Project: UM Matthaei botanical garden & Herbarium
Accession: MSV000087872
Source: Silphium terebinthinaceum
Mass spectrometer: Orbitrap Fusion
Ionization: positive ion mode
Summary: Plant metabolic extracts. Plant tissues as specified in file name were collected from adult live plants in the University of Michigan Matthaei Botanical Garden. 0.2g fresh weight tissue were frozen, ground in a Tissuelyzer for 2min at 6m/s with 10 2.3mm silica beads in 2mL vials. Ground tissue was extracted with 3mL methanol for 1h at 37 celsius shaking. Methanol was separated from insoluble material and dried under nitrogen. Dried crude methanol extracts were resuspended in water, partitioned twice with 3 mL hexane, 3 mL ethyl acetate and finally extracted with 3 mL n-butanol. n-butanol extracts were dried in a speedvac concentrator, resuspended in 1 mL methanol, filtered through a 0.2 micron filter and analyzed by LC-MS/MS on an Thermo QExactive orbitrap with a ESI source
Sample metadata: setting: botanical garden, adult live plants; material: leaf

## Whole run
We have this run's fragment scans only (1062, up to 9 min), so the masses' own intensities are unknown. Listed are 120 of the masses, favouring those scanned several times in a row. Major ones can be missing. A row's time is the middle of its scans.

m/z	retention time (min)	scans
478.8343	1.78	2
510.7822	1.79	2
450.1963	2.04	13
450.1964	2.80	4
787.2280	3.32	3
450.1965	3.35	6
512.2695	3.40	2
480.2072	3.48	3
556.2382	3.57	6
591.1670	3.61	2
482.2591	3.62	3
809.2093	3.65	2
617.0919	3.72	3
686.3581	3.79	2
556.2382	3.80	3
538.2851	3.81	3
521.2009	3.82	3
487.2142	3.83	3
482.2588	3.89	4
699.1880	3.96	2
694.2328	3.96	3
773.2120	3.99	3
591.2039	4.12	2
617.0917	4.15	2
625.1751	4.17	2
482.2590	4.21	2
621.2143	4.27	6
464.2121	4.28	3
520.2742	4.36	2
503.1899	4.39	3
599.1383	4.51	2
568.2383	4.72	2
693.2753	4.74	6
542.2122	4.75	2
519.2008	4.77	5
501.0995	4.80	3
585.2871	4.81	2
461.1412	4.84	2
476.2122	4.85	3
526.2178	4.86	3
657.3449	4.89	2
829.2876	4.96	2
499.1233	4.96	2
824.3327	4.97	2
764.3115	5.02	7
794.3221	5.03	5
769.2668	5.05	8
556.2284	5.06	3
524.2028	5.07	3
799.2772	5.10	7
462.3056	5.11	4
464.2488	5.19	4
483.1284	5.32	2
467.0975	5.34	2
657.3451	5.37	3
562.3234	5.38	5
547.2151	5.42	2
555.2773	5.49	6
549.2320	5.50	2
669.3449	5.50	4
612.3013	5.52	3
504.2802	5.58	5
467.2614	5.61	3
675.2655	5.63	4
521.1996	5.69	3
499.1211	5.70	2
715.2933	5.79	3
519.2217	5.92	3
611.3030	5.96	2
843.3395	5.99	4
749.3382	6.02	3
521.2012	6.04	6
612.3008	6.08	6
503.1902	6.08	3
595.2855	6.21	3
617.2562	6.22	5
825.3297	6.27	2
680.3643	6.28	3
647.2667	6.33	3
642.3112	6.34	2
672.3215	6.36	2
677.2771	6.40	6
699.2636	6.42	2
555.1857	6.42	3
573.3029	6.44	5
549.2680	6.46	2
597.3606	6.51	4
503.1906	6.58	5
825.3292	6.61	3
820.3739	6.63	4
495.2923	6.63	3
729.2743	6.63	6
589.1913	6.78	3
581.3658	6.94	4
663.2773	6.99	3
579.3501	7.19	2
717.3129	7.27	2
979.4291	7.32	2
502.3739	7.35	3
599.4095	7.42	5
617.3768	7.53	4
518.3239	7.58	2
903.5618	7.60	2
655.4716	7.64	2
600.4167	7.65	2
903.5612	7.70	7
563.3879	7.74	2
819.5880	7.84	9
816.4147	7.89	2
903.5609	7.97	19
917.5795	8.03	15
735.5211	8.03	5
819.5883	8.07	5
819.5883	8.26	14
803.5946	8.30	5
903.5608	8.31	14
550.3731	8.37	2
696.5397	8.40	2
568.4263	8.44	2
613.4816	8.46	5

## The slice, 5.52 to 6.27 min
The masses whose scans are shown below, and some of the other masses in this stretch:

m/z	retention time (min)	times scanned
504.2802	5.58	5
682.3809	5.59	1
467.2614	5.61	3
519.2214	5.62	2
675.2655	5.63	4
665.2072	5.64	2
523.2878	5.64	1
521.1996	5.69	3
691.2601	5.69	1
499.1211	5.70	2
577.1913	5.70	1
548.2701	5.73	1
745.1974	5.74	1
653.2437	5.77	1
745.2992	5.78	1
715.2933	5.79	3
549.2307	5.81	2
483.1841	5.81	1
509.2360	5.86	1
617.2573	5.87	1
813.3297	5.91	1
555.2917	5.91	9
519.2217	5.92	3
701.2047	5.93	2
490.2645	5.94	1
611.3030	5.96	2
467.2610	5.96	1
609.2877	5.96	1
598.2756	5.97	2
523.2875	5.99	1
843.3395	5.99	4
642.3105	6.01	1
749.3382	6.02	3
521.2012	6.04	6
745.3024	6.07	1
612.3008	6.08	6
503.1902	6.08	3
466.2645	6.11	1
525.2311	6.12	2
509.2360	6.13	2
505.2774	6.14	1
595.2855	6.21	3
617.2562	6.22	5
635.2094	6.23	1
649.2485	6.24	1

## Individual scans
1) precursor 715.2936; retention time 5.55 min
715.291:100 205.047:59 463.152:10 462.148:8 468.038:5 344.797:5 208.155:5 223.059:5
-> Best ion formula, uncertain: C35H48NaO14+. This scan alone may not settle the call.
Annotated peaks:
715.291 C35H48NaO14+ precursor
462.148 C21H27NaO10+•
205.047 C9H10NaO4+

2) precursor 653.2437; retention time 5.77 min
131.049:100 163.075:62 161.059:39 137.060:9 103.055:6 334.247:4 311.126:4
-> Best ion formula, uncertain: C31H41O15+.
Annotated peaks:
163.075 C10H11O2+
161.059 C10H9O2+
137.060 C8H9O2+
131.049 C9H7O+
103.055 C8H7+

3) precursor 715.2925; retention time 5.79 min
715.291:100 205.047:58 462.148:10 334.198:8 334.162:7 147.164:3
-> Best ion formula, uncertain: C35H48NaO14+. This scan alone may not settle the call.
Annotated peaks:
715.291 C35H48NaO14+ precursor
205.047 C9H10NaO4+

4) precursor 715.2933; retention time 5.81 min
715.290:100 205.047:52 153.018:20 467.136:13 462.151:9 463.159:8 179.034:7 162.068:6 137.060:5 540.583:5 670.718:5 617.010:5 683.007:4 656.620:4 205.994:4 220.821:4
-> Best ion formula, uncertain: C35H48NaO14+. This scan alone may not settle the call.
Annotated peaks:
715.290 C35H48NaO14+ precursor
467.136 C16H28NaO14+
463.159 C23H27O10+
462.151 C23H26O10+•
205.047 C9H10NaO4+
179.034 C9H7O4+
162.068 C10H10O2+•
153.018 C7H5O4+
137.060 C8H9O2+

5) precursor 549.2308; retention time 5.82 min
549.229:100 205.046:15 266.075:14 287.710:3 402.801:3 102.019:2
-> Best ion formula, uncertain: C26H38NaO11+. This scan alone may not settle the call.
Annotated peaks:
549.229 C26H38NaO11+ precursor
266.075 C11H15NaO6+•
205.046 C9H10NaO4+
Chance of each structure for C26H38O11 [M+Na]+:
C=CC(C)(O)CCC=C(C)C(=O)OCC1CCC2C(C=O)=COC(OC3OC(CO)C(O)C(O)C3O)C12: 0.14
CC(=CCO)CCC=C(C)C(=O)OC1CC(C)C2C(OC3OC(CO)C(O)C(O)C3O)OC=C(C=O)C12: 0.04
none of these: 0.82

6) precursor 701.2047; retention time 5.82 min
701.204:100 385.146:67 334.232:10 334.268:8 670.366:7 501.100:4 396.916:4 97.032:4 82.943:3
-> Best ion formula, uncertain: C32H38NaO16+.
Annotated peaks:
701.204 C32H38NaO16+ precursor
501.100 C22H22NaO12+
385.146 C16H26NaO9+

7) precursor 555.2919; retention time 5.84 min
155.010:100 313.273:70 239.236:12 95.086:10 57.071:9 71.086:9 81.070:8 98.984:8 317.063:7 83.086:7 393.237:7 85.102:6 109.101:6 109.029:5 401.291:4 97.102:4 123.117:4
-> Probably LPI 16:0, C25H49O12P, as [M+H-H2O]+.
Annotated peaks:
401.291 C22H41O6+
317.063 C9H18O10P+
313.273 C19H37O3+
239.236 C16H31O+
155.010 C3H8O5P+
123.117 C9H15+
109.101 C8H13+
109.029 C6H5O2+
98.984 H4O4P+
97.102 C7H13+
95.086 C7H11+
85.102 C6H13+
83.086 C6H11+
81.070 C6H9+
71.086 C5H11+
57.071 C4H9+

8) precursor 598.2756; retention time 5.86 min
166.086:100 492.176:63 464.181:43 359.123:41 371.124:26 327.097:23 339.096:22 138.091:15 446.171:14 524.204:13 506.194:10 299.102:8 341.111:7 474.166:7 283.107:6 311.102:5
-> Low-mass fragments fit 138.091 C8H12NO+. Candidate ion formulas, none certain: C31H40N3O9+ 0.08. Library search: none.

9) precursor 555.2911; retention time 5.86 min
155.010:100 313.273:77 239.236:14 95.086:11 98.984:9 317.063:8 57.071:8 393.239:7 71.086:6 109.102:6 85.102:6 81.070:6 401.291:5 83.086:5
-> Probably LPI 16:0, C25H49O12P, as [M+H-H2O]+.
Annotated peaks:
317.063 C9H18O10P+
313.273 C19H37O3+
239.236 C16H31O+
155.010 C3H8O5P+
109.102 C8H13+
98.984 H4O4P+
95.086 C7H11+
85.102 C6H13+
83.086 C6H11+
81.070 C6H9+
71.086 C5H11+
57.071 C4H9+

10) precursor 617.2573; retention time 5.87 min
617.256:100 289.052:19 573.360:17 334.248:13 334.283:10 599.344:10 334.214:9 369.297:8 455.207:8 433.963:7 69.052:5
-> Best ion formula, uncertain: C30H42NaO12+. This scan alone may not settle the call.

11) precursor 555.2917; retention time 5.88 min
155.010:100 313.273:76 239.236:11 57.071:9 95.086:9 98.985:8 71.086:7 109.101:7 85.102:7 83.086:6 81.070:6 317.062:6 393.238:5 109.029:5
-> Probably LPI 16:0, C25H49O12P, as [M+H-H2O]+.
Annotated peaks:
317.062 C9H18O10P+
313.273 C19H37O3+
239.236 C16H31O+
155.010 C3H8O5P+
109.101 C8H13+
109.029 C6H5O2+
98.985 H4O4P+
95.086 C7H11+
85.102 C6H13+
83.086 C6H11+
81.070 C6H9+
71.086 C5H11+
57.071 C4H9+

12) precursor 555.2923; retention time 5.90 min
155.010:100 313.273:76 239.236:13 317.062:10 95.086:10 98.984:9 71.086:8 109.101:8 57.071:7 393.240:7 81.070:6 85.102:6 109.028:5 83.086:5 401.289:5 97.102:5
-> Probably LPI 16:0, C25H49O12P, as [M+H-H2O]+.
Annotated peaks:
401.289 C22H41O6+
393.240 C19H38O6P+
317.062 C9H18O10P+
313.273 C19H37O3+
239.236 C16H31O+
155.010 C3H8O5P+
109.101 C8H13+
109.028 C6H5O2+
98.984 H4O4P+
97.102 C7H13+
95.086 C7H11+
85.102 C6H13+
83.086 C6H11+
81.070 C6H9+
71.086 C5H11+
57.071 C4H9+

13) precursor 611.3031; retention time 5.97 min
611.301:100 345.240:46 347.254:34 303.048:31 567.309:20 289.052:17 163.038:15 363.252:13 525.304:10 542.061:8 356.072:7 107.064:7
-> C29H48NaO12+; most likely C29H48O12 as [M+Na]+. No structure assigned.
Annotated peaks:
611.301 C29H48NaO12+ precursor
525.304 C26H46NaO9+ loss of C3H2O3
356.072 C13H17NaO10+•
345.240 C20H34NaO3+
163.038 C9H7O3+

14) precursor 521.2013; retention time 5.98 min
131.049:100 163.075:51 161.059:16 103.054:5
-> Ion formula C26H33O11+; adduct and structure open.
Annotated peaks:
163.075 C10H11O2+
161.059 C10H9O2+
131.049 C9H7O+
103.054 C8H7+

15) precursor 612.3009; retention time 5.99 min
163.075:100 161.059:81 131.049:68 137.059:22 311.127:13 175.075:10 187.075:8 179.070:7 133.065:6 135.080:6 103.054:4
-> C30H46NO12+; most likely C30H42O12 as [M+NH4]+. No structure assigned.
Annotated peaks:
311.127 C19H19O4+
187.075 C12H11O2+
179.070 C10H11O3+
175.075 C11H11O2+
163.075 C10H11O2+
161.059 C10H9O2+
137.059 C8H9O2+
135.080 C9H11O+
133.065 C9H9O+
131.049 C9H7O+
103.054 C8H7+

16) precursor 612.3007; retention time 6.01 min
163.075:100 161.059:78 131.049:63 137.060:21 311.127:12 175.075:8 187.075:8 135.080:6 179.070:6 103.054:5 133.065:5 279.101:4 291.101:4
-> C30H46NO12+; most likely C30H42O12 as [M+NH4]+. No structure assigned.
Annotated peaks:
311.127 C19H19O4+
291.101 C19H15O3+
279.101 C18H15O3+
187.075 C12H11O2+
179.070 C10H11O3+
175.075 C11H11O2+
163.075 C10H11O2+
161.059 C10H9O2+
137.060 C8H9O2+
135.080 C9H11O+
133.065 C9H9O+
131.049 C9H7O+
103.054 C8H7+

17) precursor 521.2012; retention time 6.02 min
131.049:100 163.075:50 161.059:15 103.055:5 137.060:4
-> Ion formula C26H33O11+; adduct and structure open.
Annotated peaks:
163.075 C10H11O2+
161.059 C10H9O2+
137.060 C8H9O2+
131.049 C9H7O+
103.055 C8H7+

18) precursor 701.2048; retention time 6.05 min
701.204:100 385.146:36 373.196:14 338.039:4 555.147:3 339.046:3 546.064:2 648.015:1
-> C32H38NaO16+; most likely C32H38O16 as [M+Na]+. No structure assigned.
Annotated peaks:
701.204 C32H38NaO16+ precursor
555.147 C26H28NaO12+
385.146 C16H26NaO9+
339.046 C16H12NaO7+
338.039 C16H11NaO7+•

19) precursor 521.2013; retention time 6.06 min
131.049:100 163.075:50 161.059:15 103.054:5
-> Ion formula C26H33O11+; adduct and structure open.
Annotated peaks:
163.075 C10H11O2+
161.059 C10H9O2+
131.049 C9H7O+
103.054 C8H7+

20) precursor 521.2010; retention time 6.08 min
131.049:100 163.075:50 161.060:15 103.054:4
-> Ion formula C26H33O11+; adduct and structure open.
Annotated peaks:
163.075 C10H11O2+
161.060 C10H9O2+
131.049 C9H7O+
103.054 C8H7+

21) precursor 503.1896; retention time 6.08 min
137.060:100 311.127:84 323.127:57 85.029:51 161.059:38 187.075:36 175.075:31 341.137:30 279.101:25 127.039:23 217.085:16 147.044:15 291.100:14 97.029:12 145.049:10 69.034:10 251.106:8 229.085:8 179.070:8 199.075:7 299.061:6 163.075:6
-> Ion formula C26H31O10+; adduct and structure open.
Annotated peaks:
311.127 C19H19O4+
291.100 C19H15O3+
279.101 C18H15O3+
251.106 C17H15O2+
229.085 C14H13O3+
217.085 C13H13O3+
199.075 C13H11O2+
187.075 C12H11O2+
179.070 C10H11O3+
175.075 C11H11O2+
163.075 C10H11O2+
161.059 C10H9O2+
147.044 C9H7O2+
145.049 C6H9O4+
137.060 C8H9O2+
127.039 C6H7O3+
97.029 C5H5O2+
85.029 C4H5O2+
69.034 C4H5O+

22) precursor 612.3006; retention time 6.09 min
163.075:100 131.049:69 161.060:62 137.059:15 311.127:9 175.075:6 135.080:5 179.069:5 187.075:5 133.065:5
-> C30H46NO12+; most likely C30H42O12 as [M+NH4]+. No structure assigned.
Annotated peaks:
311.127 C19H19O4+
187.075 C12H11O2+
179.069 C10H11O3+
175.075 C11H11O2+
163.075 C10H11O2+
161.060 C10H9O2+
137.059 C8H9O2+
135.080 C9H11O+
133.065 C9H9O+
131.049 C9H7O+

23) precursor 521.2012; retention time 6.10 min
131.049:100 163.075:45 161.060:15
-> Ion formula C26H33O11+; adduct and structure open.
Annotated peaks:
163.075 C10H11O2+
161.060 C10H9O2+
131.049 C9H7O+

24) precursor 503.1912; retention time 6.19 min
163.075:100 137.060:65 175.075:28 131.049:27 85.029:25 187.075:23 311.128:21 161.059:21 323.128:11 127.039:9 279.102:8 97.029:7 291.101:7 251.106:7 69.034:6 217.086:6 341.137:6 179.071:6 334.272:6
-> Ion formula C26H31O10+; adduct and structure open.
Annotated peaks:
323.128 C20H19O4+
311.128 C19H19O4+
291.101 C19H15O3+
279.102 C18H15O3+
251.106 C17H15O2+
217.086 C13H13O3+
187.075 C12H11O2+
179.071 C10H11O3+
175.075 C11H11O2+
163.075 C10H11O2+
161.059 C10H9O2+
137.060 C8H9O2+
131.049 C9H7O+
127.039 C6H7O3+
97.029 C5H5O2+
85.029 C4H5O2+
69.034 C4H5O+

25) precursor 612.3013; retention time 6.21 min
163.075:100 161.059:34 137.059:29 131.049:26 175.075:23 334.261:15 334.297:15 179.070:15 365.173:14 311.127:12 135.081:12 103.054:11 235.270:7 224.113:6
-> C30H46NO12+; most likely C30H42O12 as [M+NH4]+. No structure assigned.
Annotated peaks:
311.127 C19H19O4+
224.113 C8H18NO6+
179.070 C10H11O3+
175.075 C11H11O2+
163.075 C10H11O2+
161.059 C10H9O2+
137.059 C8H9O2+
135.081 C9H11O+
131.049 C9H7O+
103.054 C8H7+

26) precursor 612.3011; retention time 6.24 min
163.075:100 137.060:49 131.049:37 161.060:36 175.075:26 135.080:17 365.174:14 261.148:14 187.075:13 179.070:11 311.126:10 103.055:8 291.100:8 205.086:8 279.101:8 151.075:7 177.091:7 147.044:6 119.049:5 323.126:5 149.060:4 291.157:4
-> C30H46NO12+; most likely C30H42O12 as [M+NH4]+. No structure assigned.
Annotated peaks:
279.101 C18H15O3+
261.148 C16H21O3+
205.086 C12H13O3+
187.075 C12H11O2+
179.070 C10H11O3+
177.091 C11H13O2+
175.075 C11H11O2+
163.075 C10H11O2+
161.060 C10H9O2+
151.075 C9H11O2+
149.060 C9H9O2+
147.044 C9H7O2+
137.060 C8H9O2+
135.080 C9H11O+
131.049 C9H7O+
119.049 C8H7O+
103.055 C8H7+

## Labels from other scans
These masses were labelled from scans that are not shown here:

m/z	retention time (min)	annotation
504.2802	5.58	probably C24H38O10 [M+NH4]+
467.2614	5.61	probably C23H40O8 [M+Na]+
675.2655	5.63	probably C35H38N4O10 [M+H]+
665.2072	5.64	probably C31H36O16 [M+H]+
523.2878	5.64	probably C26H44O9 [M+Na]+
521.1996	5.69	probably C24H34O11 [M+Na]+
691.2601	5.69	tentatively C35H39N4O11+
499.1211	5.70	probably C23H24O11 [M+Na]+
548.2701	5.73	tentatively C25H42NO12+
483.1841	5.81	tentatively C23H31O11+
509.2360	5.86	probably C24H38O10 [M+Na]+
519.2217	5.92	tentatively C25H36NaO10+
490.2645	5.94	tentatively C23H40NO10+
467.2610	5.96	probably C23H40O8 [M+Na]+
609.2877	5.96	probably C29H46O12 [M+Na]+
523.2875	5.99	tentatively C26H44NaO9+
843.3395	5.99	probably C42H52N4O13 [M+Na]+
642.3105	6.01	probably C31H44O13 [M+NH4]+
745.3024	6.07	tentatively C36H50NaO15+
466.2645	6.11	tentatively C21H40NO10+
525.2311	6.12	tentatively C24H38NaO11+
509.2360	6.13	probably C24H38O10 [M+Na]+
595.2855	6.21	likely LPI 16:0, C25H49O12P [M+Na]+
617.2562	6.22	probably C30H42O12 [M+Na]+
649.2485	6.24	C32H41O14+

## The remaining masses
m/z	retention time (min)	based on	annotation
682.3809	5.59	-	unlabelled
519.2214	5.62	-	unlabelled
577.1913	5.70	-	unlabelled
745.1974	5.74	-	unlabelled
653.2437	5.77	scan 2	tentatively C31H41O15+
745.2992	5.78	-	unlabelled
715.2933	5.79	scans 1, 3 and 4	tentatively C35H48NaO14+
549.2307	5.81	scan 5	tentatively C26H38NaO11+
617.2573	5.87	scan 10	tentatively C30H42NaO12+
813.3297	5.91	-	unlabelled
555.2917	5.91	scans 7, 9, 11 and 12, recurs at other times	likely LPI 16:0, C25H49O12P [M+H-H2O]+ (perhaps background, or a peak's tail)
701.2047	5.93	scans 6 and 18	probably C32H38O16 [M+Na]+
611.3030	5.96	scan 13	probably C29H48O12 [M+Na]+
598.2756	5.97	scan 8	unlabelled
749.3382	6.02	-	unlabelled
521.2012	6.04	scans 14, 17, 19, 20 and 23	C26H33O11+
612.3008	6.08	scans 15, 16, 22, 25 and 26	probably C30H42O12 [M+NH4]+
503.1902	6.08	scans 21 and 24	C26H31O10+
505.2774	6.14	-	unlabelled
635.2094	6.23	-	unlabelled